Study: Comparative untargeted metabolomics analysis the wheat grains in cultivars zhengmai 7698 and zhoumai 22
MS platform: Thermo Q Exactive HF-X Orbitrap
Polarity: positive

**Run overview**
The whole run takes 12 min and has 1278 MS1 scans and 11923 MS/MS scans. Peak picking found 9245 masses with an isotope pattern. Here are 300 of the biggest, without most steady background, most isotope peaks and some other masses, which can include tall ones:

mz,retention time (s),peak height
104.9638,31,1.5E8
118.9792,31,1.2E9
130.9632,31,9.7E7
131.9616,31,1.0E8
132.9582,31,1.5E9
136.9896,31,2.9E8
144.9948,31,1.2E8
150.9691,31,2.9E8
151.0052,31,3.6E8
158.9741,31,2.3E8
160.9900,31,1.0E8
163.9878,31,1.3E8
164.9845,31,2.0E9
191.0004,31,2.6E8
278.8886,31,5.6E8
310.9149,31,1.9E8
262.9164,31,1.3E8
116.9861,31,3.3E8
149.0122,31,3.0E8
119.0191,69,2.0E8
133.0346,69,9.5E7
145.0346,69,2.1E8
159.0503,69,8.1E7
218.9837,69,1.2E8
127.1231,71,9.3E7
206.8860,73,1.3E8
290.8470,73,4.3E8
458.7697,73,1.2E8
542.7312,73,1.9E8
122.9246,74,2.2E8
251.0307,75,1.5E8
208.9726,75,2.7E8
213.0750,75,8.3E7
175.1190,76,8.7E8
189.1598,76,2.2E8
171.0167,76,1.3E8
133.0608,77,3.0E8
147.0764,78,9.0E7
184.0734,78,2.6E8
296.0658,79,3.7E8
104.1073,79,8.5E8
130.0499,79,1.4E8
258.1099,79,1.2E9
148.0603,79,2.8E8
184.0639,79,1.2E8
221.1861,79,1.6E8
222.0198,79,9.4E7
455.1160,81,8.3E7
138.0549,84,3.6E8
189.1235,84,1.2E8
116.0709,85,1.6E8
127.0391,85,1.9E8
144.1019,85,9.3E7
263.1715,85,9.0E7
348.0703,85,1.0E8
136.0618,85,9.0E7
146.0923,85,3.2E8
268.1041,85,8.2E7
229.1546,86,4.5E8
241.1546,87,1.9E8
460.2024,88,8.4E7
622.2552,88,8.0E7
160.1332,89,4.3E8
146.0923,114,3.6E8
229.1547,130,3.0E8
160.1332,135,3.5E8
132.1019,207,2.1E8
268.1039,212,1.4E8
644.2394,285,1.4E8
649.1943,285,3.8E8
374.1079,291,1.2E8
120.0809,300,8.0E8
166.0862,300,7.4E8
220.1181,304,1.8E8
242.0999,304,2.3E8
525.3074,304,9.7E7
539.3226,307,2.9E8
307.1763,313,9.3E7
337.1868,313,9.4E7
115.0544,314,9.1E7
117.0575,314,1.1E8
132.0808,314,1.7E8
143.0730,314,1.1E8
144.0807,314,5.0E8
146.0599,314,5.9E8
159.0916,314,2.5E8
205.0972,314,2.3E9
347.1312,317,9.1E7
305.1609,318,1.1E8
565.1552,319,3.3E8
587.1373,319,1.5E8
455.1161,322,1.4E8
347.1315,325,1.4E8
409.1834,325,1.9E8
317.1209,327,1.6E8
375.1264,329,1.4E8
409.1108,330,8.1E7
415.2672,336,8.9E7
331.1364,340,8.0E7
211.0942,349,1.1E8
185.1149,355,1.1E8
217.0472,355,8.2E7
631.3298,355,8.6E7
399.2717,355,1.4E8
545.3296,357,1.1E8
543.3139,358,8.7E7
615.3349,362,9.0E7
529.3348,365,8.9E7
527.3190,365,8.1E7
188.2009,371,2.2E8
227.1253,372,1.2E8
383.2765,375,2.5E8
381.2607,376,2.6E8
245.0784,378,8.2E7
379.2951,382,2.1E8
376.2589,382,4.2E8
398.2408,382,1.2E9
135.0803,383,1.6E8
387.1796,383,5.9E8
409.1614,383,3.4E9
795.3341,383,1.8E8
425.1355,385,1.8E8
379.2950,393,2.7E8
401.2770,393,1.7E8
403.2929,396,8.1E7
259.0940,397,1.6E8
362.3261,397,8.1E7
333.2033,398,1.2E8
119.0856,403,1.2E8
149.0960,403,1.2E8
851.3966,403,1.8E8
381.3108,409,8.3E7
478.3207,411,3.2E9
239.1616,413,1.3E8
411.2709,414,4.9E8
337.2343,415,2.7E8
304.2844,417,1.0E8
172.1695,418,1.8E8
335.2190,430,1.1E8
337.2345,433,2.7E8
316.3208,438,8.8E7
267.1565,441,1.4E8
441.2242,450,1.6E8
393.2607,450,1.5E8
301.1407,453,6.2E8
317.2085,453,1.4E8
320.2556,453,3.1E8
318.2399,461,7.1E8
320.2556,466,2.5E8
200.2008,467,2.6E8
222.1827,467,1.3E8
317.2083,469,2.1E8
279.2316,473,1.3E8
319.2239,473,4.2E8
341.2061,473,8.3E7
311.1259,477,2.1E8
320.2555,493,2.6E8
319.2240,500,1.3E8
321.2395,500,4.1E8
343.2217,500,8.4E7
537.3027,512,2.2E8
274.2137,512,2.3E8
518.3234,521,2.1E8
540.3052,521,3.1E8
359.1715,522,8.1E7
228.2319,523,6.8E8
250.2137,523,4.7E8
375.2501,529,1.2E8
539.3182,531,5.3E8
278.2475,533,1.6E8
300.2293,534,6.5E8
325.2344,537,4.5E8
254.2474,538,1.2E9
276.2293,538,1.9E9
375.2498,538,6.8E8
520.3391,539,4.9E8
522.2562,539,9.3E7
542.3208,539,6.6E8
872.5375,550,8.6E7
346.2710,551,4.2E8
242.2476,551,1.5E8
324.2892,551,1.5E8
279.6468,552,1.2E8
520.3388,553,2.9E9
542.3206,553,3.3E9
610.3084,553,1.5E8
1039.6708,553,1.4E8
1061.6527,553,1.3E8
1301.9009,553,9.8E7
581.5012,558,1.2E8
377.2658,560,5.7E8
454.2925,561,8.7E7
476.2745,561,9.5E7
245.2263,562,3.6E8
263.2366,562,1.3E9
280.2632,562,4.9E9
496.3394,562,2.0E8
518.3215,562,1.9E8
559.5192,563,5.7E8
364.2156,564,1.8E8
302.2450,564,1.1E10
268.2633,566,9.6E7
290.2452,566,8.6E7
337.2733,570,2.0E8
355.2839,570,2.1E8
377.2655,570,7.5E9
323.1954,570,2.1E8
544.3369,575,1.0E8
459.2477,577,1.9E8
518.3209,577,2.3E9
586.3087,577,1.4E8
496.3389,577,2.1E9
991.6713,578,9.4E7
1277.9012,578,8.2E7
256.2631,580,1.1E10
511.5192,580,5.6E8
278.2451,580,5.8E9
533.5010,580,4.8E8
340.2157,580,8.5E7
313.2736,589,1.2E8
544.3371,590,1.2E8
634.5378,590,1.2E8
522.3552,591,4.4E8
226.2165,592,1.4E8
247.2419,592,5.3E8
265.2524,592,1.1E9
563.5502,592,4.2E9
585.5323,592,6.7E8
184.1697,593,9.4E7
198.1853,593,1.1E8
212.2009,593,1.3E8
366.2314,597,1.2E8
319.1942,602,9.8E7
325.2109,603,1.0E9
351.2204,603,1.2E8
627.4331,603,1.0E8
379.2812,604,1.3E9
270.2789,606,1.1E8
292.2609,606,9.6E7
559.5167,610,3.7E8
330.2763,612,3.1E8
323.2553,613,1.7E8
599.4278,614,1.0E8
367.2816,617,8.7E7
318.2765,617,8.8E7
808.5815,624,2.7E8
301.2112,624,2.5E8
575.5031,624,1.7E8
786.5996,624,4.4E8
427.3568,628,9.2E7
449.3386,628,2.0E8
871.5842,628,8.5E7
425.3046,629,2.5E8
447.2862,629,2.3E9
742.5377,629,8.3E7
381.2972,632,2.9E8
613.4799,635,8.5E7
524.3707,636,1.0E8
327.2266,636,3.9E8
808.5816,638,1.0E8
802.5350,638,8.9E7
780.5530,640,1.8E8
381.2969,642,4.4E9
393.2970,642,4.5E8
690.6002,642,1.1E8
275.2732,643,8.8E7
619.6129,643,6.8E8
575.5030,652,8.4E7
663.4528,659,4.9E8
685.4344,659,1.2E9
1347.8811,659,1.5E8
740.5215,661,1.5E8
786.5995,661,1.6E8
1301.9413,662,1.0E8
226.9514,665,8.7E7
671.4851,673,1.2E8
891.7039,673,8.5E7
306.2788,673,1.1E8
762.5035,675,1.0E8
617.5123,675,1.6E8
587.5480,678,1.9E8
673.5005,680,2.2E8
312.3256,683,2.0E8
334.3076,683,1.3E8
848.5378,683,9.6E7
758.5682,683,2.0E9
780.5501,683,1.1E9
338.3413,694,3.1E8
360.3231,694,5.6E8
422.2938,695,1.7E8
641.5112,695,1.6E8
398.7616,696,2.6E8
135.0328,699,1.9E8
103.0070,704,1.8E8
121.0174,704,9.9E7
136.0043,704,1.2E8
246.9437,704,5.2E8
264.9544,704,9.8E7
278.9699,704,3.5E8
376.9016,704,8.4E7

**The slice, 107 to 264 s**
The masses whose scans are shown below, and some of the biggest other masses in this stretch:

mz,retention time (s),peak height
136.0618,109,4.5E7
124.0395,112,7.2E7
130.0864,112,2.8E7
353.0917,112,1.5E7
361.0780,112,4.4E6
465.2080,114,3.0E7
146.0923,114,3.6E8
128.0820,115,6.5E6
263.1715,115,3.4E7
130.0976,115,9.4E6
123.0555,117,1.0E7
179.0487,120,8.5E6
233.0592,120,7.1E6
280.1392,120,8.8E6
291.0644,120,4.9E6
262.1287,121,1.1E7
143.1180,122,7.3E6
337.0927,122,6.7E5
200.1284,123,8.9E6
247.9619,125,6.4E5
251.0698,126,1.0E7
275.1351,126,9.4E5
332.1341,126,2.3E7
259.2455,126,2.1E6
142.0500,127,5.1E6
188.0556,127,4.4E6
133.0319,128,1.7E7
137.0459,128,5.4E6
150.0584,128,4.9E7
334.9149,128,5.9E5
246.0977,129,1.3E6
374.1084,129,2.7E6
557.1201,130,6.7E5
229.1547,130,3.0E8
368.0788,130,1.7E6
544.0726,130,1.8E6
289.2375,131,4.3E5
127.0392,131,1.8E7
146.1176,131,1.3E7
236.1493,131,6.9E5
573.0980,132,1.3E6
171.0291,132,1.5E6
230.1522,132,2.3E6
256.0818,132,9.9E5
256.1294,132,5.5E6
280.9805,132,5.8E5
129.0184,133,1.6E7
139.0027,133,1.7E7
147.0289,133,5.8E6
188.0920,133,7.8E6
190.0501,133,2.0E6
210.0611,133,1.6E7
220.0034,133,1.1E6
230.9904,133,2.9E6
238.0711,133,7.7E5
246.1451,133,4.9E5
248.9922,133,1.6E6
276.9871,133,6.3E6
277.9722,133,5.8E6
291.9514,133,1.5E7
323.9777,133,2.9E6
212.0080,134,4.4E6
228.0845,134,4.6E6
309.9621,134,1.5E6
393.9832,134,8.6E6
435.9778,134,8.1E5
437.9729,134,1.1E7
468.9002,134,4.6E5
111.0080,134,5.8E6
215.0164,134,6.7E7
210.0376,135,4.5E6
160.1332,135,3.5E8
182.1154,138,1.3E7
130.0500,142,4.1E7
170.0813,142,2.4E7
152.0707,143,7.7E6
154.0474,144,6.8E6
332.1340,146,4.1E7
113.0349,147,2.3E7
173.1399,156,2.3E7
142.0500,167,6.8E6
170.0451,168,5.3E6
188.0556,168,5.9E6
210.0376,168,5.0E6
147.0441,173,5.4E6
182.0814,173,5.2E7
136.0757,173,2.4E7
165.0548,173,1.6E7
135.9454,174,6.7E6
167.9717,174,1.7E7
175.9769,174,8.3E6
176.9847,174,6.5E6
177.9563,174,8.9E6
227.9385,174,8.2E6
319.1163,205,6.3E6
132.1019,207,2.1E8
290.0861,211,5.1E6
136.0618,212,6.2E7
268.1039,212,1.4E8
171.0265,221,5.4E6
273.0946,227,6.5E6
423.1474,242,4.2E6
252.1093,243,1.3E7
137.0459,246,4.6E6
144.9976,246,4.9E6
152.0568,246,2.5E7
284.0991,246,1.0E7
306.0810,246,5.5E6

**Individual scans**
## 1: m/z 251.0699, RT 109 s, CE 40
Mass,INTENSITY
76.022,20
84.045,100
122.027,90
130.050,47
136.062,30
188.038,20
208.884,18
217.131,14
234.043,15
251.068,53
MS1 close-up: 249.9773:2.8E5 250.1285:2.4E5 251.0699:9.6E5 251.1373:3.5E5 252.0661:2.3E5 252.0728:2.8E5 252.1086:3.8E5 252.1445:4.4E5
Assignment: [M+H]+ of C8H14N2O5S. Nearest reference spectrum gamma-Glutamylcysteine, NC(CCC(=O)NC(CS)C(=O)O)C(=O)O; the fit is partial, so an isomer is as likely. Class: Organic acids and derivatives > Carboxylic acids and derivatives.
Fragment ions:
76.022: C2H6NS+
84.045: C4H6NO+
122.027: C3H8NO2S+
130.050: C5H8NO3+
188.038: C7H10NO3S+ loss of CH5NO2
234.043: C8H12NO5S+ loss of NH3
251.068: C8H15N2O5S+ (precursor)

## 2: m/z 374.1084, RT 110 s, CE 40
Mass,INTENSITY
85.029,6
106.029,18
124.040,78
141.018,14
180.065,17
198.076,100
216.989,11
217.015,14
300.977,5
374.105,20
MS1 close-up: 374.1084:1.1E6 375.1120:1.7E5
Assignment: Likely formula C15H19NO10 ([M+H]+, ion C15H20NO10+). Class: Organooxygen compounds.
Fragment ions:
85.029: C4H5O2+
106.029: C6H4NO+
124.040: C6H6NO2+
141.018: C6H5O4+
180.065: C9H10NO3+
198.076: C9H12NO4+
374.105: C15H20NO10+ (precursor)
Structure candidates for C15H19NO10 [M+H]+, most likely first:
O=C(OCC(O)COC1OC(C(=O)O)C(O)C(O)C1O)c1cccnc1 (in silico), p=0.15
O=C(OCC(CO)OC1OC(C(=O)O)C(O)C(O)C1O)c1cccnc1 (in silico), p=0.06
other, p=0.79

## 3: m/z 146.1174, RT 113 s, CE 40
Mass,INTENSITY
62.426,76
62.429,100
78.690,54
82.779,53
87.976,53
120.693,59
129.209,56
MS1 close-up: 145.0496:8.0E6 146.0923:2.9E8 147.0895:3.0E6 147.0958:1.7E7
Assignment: Composition C7H16NO2+; not identified further. This scan alone may not settle the call. Some main peaks are unassigned, so the spectrum may be mixed. The spectrum may be mixed.

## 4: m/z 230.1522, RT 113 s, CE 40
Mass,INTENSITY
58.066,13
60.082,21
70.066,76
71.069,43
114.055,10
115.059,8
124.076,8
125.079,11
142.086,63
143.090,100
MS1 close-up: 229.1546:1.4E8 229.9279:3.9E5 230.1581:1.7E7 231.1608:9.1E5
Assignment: Fragments with one fitting formula: 124.076 C7H10NO+, 114.055 C5H8NO2+, 70.066 C4H8N+, 60.082 C3H10N+, 58.066 C3H8N+. Often a marker: 70.066 (proline immonium); isomers are possible. Formula: undetermined. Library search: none. The spectrum may be mixed.

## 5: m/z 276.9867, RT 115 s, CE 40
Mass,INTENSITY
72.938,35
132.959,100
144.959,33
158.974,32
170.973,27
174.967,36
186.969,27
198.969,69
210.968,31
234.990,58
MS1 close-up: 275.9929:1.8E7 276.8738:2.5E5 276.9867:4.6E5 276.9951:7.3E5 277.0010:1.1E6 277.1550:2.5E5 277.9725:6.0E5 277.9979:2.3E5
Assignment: Reads as inorganic or metal-containing ion. The spectrum may be mixed.

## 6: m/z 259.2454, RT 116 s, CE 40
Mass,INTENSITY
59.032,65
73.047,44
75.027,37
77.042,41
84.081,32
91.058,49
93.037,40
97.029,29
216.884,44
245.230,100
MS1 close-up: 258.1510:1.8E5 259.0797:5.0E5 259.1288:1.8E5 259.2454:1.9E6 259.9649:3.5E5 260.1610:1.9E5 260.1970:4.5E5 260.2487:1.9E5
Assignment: Formula: undetermined. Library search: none.

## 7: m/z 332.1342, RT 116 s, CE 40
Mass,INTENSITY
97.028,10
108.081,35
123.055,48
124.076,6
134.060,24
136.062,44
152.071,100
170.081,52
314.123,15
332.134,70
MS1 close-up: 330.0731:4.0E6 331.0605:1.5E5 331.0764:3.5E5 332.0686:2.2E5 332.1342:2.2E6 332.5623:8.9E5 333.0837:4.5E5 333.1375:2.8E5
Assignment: Tentative composition C14H22NO8+.
Fragment ions:
97.028: C5H5O2+
108.081: C7H10N+
124.076: C7H10NO+
134.060: C8H8NO+
136.062: C4H10NO4+
152.071: C8H10NO2+
170.081: C8H12NO3+
314.123: C14H20NO7+ loss of H2O
332.134: C14H22NO8+ (precursor)

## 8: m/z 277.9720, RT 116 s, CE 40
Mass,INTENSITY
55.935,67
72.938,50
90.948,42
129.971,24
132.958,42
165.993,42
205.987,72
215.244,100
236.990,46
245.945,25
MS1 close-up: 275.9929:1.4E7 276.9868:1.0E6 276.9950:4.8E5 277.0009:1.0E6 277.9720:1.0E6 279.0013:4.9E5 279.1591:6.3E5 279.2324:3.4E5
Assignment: Reads as inorganic or metal-containing ion.

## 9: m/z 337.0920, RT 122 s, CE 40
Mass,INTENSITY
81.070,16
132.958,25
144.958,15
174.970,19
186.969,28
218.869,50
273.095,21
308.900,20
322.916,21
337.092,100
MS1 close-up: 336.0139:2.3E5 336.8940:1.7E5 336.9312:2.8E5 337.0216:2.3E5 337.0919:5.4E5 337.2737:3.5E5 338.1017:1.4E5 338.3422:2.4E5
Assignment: Fragments with one fitting formula: 81.070 C6H9+. Formula: undetermined. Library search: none. The spectrum may be mixed.

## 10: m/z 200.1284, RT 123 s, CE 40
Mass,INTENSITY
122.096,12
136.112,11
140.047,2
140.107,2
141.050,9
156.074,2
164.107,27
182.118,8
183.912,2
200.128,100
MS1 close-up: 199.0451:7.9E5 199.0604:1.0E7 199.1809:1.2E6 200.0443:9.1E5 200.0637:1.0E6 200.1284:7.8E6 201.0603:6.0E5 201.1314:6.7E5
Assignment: Tentative composition C10H18NO3+. The call may need more than this one scan.
Fragment ions:
122.096: C8H12N+ loss of C2H6O3
136.112: C9H14N+ loss of CH2O2 + H2O
140.107: C8H14NO+ loss of C2H4O2
164.107: C10H14NO+ loss of 2 H2O
182.118: C10H16NO2+ loss of H2O
200.128: C10H18NO3+ (precursor)

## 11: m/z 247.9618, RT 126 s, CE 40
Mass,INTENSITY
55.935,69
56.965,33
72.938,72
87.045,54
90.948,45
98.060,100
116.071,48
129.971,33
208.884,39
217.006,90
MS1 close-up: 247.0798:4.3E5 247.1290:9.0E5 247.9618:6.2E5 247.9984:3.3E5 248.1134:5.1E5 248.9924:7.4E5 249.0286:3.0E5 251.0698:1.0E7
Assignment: Formula: undetermined. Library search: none. The spectrum may be mixed.

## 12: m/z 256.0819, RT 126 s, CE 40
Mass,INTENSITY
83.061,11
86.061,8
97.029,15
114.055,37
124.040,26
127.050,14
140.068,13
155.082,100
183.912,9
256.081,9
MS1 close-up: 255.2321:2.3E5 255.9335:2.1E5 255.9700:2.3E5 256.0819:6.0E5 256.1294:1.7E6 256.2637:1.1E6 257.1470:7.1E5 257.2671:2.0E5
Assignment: Tentative composition C11H14NO6+. Another ion of the same compound would help confirm this. The spectrum may be mixed.

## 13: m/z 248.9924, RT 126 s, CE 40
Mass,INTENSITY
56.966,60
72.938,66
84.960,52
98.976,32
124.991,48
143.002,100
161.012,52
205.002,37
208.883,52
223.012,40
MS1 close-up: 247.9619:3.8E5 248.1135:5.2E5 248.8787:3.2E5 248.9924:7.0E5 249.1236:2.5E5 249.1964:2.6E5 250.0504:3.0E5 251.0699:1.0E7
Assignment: Formula: undetermined. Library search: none. The spectrum may be mixed.

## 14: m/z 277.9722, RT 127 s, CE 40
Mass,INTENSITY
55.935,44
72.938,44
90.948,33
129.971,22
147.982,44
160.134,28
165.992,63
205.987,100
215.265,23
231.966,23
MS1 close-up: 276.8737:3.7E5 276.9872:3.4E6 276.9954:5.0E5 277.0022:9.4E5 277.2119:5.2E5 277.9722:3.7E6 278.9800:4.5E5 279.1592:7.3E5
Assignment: Reads as inorganic or metal-containing ion.

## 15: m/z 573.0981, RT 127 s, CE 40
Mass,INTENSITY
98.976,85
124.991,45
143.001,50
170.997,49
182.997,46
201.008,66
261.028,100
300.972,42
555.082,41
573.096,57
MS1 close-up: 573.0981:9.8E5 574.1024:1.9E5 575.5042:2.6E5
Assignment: Candidate ion formulas, none certain: C17H27N4O14P2+ 0.59. Top candidate: [M+H]+ of C17H26N4O14P2. Assuming C17H27N4O14P2+: fragments: 201.008 C4H11O5P2+, 182.997 C6H4N2O3P+, 170.997 C3H9O4P2+. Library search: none.

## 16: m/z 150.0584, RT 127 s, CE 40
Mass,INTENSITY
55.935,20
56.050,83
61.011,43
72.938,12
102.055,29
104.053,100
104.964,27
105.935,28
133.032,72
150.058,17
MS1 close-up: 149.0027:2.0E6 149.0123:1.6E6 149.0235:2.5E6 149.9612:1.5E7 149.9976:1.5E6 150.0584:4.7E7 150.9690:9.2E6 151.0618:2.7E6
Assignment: [M+H]+ of C5H11NO2S, probably Methionine, CSCCC(N)C(=O)O. Class: Carboxylic acids and derivatives.
Fragment ions:
56.050: C3H6N+ loss of C2H6O2S
61.011: C2H5S+ loss of C3H7NO2
102.055: C4H8NO2+ loss of CH4S
104.053: C4H10NS+ loss of CH2O2
133.032: C5H9O2S+ loss of NH3
150.058: C5H12NO2S+ (precursor)
Structure candidates for C5H11NO2S [M+H]+, most likely first:
Methionine, CSCCC(N)C(=O)O, p=0.79
other, p=0.21

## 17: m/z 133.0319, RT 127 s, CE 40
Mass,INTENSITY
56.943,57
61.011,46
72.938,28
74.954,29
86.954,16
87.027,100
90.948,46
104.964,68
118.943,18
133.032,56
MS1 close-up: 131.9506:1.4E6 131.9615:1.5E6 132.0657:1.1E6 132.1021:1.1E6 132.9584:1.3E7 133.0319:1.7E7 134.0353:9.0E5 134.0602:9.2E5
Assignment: Elutes with scan 16, and together they fit one molecule, C5H11NO2S, as [M+H]+ there and [M+H-NH3]+ here. So this ion is probably C5H9O2S+.

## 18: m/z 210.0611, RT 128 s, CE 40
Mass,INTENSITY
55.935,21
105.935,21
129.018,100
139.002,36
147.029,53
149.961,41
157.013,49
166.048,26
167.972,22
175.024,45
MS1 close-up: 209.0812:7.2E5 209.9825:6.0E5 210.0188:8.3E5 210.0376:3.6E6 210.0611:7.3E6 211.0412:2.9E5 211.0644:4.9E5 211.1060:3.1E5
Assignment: [M+NH4]+ of C6H8O7; best candidate, uncertain: Citric acid, O=C(O)CC(O)(CC(=O)O)C(=O)O.
Fragment ions:
129.018: C5H5O4+
147.029: C5H7O5+ loss of CH5NO2
157.013: C6H5O5+ loss of 2 H2O + NH3
175.024: C6H7O6+ loss of H2O + NH3
Structure candidates for C6H8O7 [M+NH4]+, most likely first:
Citric acid, O=C(O)CC(O)(CC(=O)O)C(=O)O, p=0.53
2-(dioxiran-3-ylmethyl)-2-hydroxybutanedioic acid, O=C(O)CC(O)(CC1OO1)C(=O)O, p=0.08
1-hydroxypropane-1,1,3-tricarboxylic acid, O=C(O)CCC(O)(C(=O)O)C(=O)O, p=0.06
2-[(3R)-3,5,5-trihydroxy-2-oxooxolan-3-yl]acetic acid, O=C(O)CC1(O)CC(O)(O)OC1=O, p=0.03
other, p=0.30

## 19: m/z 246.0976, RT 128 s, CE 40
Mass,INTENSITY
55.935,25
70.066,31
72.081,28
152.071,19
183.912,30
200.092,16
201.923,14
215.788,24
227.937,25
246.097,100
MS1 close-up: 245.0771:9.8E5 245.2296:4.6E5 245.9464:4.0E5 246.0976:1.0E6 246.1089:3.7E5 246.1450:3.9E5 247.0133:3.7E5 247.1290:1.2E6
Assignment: Tentative composition C10H16NO6+. The call may need more than this one scan. The spectrum may be mixed.

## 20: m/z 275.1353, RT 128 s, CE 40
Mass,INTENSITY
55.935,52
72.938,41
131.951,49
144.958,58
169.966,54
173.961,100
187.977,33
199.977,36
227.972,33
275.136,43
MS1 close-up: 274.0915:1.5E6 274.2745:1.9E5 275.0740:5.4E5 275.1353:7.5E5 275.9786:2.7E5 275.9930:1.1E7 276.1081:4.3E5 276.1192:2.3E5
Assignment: Tentative composition C8H24N2O6P+. Another ion of the same compound would help confirm this. Some main peaks are unassigned, so the spectrum may be mixed. The spectrum may be mixed.

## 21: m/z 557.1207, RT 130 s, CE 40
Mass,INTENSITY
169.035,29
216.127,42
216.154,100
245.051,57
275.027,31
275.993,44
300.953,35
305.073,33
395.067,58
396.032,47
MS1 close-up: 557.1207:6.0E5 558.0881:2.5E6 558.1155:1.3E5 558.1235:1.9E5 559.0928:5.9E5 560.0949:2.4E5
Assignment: Mass differences fit C6H10O5 to 395.067. Candidate ion formulas, none certain: C18H29N4O12S2+ 0.12. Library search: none.

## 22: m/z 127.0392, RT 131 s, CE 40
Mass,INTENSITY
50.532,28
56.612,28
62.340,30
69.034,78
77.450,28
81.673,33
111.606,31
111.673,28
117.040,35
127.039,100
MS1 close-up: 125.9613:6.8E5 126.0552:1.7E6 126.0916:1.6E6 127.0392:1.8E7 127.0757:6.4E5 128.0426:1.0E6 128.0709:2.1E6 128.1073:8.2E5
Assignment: Composition C6H7O3+; not identified further. This scan alone may not settle the call. Some main peaks are unassigned, so the spectrum may be mixed.

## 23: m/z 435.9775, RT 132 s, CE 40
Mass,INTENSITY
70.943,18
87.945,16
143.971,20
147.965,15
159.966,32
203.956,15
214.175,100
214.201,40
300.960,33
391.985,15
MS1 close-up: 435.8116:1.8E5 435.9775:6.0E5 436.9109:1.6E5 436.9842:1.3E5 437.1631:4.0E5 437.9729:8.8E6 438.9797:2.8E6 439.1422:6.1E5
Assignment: Reads as inorganic or metal-containing ion.

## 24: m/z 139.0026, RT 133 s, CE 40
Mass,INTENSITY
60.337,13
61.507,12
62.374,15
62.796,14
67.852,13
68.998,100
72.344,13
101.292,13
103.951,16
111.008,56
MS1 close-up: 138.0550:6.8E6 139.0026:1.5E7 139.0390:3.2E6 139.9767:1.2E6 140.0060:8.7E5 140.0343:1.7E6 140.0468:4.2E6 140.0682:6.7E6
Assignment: Composition C6H3O4+; not identified further. Some main peaks are unassigned, so the spectrum may be mixed.

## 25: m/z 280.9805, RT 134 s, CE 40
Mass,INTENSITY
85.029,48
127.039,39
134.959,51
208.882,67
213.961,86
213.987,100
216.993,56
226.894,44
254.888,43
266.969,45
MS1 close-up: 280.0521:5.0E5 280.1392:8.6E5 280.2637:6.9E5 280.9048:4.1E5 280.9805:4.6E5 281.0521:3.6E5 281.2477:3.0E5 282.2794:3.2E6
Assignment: Reads as inorganic or metal-containing ion. This scan alone may not settle the call. The spectrum may be mixed.

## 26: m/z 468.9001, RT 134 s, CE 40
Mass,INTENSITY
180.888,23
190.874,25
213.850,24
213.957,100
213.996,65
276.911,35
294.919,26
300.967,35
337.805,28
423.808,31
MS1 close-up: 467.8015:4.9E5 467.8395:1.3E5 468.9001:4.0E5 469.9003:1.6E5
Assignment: Reads as inorganic or metal-containing ion.

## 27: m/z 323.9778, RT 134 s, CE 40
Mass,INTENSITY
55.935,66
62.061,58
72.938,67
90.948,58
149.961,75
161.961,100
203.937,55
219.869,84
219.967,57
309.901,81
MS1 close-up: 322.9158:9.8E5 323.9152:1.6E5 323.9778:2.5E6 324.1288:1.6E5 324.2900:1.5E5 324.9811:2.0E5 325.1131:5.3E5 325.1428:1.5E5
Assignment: Reads as inorganic or metal-containing ion.

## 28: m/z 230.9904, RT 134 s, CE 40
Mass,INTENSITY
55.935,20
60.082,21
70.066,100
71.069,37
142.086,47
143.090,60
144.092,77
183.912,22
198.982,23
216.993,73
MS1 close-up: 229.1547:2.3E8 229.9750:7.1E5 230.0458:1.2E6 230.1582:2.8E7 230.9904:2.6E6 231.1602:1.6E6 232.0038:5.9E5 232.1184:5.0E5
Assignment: Comes out with scan 18, and the two masses fit one molecule, C6H8O7, as [M+NH4]+ there and [M+K]+ here. Going by this scan only: Formula: undetermined. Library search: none. The spectrum may be mixed.

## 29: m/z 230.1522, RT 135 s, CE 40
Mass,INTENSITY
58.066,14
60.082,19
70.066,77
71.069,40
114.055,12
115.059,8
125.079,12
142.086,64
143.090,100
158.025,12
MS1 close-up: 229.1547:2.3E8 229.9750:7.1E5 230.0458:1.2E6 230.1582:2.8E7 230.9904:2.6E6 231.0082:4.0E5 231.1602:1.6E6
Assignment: Fragments with one fitting formula: 70.066 C4H8N+, 60.082 C3H10N+, 58.066 C3H8N+. Often a marker: 70.066 (proline immonium); isomers are possible. Formula: undetermined. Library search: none. The spectrum may be mixed.

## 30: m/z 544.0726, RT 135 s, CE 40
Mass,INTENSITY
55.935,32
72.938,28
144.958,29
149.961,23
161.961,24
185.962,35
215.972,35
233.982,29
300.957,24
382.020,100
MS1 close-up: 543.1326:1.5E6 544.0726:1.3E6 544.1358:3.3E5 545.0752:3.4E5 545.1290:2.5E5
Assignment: Reads as inorganic or metal-containing ion.

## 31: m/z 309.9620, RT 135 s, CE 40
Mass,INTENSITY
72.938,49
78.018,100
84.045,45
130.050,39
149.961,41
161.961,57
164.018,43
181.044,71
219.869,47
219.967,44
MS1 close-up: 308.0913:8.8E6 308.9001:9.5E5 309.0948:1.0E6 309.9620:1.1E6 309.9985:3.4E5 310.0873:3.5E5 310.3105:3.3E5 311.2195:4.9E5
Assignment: Fragments with one fitting formula: 84.045 C4H6NO+. Often a marker: 84.045 (glutamate or glutamine fragment); isomers are possible. Formula: undetermined. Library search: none. The spectrum may be mixed.

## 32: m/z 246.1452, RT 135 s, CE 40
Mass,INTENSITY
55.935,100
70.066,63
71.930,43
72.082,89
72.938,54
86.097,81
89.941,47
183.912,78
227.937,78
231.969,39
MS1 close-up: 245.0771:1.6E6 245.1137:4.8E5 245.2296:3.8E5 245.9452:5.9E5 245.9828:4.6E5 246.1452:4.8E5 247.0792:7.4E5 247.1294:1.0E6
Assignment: Tentative composition C10H20N3O4+. This scan alone may not settle the call. Some main peaks are unassigned, so the spectrum may be mixed. The spectrum may be mixed.

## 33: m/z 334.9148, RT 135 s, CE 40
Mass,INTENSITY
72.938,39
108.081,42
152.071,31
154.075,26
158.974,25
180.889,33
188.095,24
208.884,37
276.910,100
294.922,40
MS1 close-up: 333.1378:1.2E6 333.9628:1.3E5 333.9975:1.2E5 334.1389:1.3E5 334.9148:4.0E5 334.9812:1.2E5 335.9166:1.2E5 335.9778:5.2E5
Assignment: Reads as inorganic or metal-containing ion.

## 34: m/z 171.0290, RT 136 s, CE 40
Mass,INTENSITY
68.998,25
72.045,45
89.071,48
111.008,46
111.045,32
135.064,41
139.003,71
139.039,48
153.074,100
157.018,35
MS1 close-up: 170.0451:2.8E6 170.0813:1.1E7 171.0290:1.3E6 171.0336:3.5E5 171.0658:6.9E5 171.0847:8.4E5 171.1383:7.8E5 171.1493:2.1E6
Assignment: Mass differences fit CH4O to 139.003, C2H4O2 to 111.008. Fragments with one fitting formula: 111.045 C6H7O2+, 111.008 C5H3O3+. Formula: undetermined. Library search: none. The spectrum may be mixed.

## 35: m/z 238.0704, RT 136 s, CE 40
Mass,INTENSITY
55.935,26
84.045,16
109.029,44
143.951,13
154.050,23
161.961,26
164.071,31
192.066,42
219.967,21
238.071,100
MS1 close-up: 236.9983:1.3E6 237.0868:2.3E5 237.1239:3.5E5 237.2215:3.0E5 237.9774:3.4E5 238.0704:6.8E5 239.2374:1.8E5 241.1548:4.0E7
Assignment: Tentative composition C11H12NO5+.
Fragment ions:
84.045: C4H6NO+
109.029: C6H5O2+
154.050: C7H8NO3+ loss of C4H4O2
164.071: C9H10NO2+ loss of C2H2O3
192.066: C10H10NO3+ loss of CH2O2
238.071: C11H12NO5+ (precursor)

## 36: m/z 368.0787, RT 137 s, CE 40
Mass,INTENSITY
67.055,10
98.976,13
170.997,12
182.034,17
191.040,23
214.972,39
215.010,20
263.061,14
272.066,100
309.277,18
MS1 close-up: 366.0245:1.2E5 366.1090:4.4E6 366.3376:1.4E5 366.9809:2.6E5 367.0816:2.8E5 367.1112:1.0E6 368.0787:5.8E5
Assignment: Fragments with one fitting formula: 67.055 C5H7+. Formula: undetermined. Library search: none.

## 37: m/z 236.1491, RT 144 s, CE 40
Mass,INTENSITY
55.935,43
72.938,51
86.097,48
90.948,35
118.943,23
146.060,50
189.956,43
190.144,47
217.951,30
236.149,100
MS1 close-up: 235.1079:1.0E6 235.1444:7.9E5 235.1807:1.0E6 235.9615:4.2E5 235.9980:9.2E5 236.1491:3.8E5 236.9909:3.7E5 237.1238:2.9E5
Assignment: Tentative composition C10H22NO5+. Some main peaks are unassigned, so the spectrum may be mixed. The spectrum may be mixed.

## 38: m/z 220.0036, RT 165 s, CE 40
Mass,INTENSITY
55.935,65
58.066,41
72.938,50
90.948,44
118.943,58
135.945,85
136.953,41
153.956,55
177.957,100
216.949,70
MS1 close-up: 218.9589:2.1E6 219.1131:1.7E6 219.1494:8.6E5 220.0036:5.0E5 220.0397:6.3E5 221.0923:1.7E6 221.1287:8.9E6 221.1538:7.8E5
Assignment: Reads as inorganic or metal-containing ion. The spectrum may be mixed.

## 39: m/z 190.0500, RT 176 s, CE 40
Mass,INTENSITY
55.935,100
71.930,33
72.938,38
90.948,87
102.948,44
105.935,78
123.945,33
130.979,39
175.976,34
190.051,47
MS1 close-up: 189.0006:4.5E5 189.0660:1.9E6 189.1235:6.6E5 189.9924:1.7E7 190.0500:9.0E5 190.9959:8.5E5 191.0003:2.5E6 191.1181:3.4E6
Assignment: Tentative composition C10H8NO3+. The call may need more than this one scan. Some main peaks are unassigned, so the spectrum may be mixed. The spectrum may be mixed.

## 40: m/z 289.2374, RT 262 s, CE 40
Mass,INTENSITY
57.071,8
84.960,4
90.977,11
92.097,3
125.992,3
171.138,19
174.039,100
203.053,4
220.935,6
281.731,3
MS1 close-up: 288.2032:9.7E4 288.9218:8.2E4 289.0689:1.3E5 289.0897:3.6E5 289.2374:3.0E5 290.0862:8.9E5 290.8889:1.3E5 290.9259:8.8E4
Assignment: Likely formula C16H32O4 ([M+H]+, ion C16H33O4+). Some main peaks are unassigned, so the spectrum may be mixed. The spectrum may be mixed.

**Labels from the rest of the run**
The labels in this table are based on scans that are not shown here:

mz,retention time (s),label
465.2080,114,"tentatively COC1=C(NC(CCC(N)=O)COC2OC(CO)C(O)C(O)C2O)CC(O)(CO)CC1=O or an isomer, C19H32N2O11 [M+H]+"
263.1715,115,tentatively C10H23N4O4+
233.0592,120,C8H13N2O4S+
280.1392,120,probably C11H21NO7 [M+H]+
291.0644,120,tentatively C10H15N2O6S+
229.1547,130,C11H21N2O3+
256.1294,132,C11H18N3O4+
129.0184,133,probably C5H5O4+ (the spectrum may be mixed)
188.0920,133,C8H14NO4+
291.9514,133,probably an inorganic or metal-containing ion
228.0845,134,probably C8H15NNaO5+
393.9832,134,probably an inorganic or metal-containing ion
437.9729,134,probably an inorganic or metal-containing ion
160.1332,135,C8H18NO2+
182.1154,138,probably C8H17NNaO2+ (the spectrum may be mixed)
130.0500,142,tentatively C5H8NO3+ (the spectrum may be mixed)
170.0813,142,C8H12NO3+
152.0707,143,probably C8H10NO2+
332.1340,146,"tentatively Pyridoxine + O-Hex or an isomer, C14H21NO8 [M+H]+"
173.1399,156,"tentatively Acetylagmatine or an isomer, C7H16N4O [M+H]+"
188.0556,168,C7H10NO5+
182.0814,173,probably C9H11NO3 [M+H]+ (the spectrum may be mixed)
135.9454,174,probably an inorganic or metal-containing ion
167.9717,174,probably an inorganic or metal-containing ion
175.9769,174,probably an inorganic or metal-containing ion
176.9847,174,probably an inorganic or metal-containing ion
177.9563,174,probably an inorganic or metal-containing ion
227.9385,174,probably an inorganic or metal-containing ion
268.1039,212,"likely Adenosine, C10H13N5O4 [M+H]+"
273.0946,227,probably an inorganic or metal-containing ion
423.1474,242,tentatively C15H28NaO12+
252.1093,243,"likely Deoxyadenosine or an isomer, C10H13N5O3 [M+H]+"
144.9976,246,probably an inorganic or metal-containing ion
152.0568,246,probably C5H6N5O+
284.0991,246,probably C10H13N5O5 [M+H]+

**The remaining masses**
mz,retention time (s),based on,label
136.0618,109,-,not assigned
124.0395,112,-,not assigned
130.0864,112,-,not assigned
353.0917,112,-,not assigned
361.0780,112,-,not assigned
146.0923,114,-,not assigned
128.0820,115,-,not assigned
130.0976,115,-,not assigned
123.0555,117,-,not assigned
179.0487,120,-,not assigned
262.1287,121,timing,probably [M+H-H2O]+ of the molecule that gives 280.1392 (C11H21NO7)
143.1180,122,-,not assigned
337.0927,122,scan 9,not assigned
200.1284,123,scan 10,tentatively C10H18NO3+
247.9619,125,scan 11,not assigned
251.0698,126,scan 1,"tentatively gamma-Glutamylcysteine or an isomer, C8H14N2O5S [M+H]+"
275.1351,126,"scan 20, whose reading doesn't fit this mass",not assigned
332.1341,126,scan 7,tentatively C14H22NO8+
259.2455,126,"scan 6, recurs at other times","not assigned (perhaps background, or a peak's tail)"
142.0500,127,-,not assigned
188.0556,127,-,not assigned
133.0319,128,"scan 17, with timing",probably [M+H-NH3]+ of the molecule that gives 150.0584 (likely Methionine)
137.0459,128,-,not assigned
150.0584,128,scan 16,"likely Methionine, C5H11NO2S [M+H]+"
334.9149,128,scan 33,probably an inorganic or metal-containing ion
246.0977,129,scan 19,tentatively C10H16NO6+ (the spectrum may be mixed)
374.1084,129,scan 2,probably C15H19NO10 [M+H]+
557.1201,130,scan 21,not assigned
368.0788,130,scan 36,not assigned
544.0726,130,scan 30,probably an inorganic or metal-containing ion
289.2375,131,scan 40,probably C16H32O4 [M+H]+ (the spectrum may be mixed)
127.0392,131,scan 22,probably C6H7O3+ (the spectrum may be mixed)
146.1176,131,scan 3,probably C7H16NO2+ (the spectrum may be mixed)
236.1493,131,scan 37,tentatively C10H22NO5+ (the spectrum may be mixed)
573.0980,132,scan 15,not assigned
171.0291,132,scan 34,not assigned
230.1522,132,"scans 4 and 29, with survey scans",probably an isotope peak of 229.1547
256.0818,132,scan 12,tentatively C11H14NO6+ (the spectrum may be mixed)
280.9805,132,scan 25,probably an inorganic or metal-containing ion
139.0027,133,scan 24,probably C6H3O4+ (the spectrum may be mixed)
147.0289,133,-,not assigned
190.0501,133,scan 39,tentatively C10H8NO3+ (the spectrum may be mixed)
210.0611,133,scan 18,"tentatively Citric acid, C6H8O7 [M+NH4]+"
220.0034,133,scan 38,probably an inorganic or metal-containing ion
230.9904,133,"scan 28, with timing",probably [M+K]+ of the molecule that gives 210.0611 (tentatively Citric acid)
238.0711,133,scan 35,tentatively C11H12NO5+
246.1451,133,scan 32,tentatively C10H20N3O4+ (the spectrum may be mixed)
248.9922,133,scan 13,not assigned
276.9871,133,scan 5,probably an inorganic or metal-containing ion
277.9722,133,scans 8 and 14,probably an inorganic or metal-containing ion
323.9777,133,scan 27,probably an inorganic or metal-containing ion
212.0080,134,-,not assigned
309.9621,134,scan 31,not assigned
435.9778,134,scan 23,probably an inorganic or metal-containing ion
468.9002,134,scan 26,probably an inorganic or metal-containing ion
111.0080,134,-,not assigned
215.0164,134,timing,probably [M+Na]+ of the molecule that gives 210.0611 (tentatively Citric acid)
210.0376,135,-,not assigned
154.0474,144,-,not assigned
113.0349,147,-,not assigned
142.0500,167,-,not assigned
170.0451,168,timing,probably [M+H-H2O]+ of the molecule that gives 188.0556 (C7H9NO5)
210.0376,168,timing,probably [M+Na]+ of the molecule that gives 188.0556 (C7H9NO5)
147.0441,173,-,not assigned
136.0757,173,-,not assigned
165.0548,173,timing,probably [M+H-NH3]+ of the molecule that gives 182.0814 (C9H11NO3)
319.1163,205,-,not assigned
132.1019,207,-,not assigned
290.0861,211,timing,probably [M+Na]+ of the molecule that gives 268.1039 (likely Adenosine)
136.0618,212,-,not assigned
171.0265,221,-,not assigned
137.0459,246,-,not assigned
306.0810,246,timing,probably [M+Na]+ of the molecule that gives 284.0991 (C10H13N5O5)

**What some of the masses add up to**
- At 120 s, 2 masses probably come from one molecule, C11H21NO7: 280.1392 [M+H]+ and 262.1287 [M+H-H2O]+.
- At 128 s, 2 masses probably come from one molecule, likely Methionine (C5H11NO2S): 150.0584 [M+H]+ and 133.0319 [M+H-NH3]+.
- At 133 s, 3 masses probably come from one molecule, tentatively Citric acid (C6H8O7): 210.0611 [M+NH4]+, 215.0164 [M+Na]+ and 230.9904 [M+K]+.
- At 168 s, 3 masses probably come from one molecule, C7H9NO5: 188.0556 [M+H]+, 210.0376 [M+Na]+ and 170.0451 [M+H-H2O]+.
- At 173 s, 2 masses probably come from one molecule, C9H11NO3: 182.0814 [M+H]+ and 165.0548 [M+H-NH3]+.
- At 212 s, 2 masses probably come from one molecule, likely Adenosine (C10H13N5O4): 268.1039 [M+H]+ and 290.0861 [M+Na]+.
- At 246 s, 2 masses probably come from one molecule, C10H13N5O5: 284.0991 [M+H]+ and 306.0810 [M+Na]+.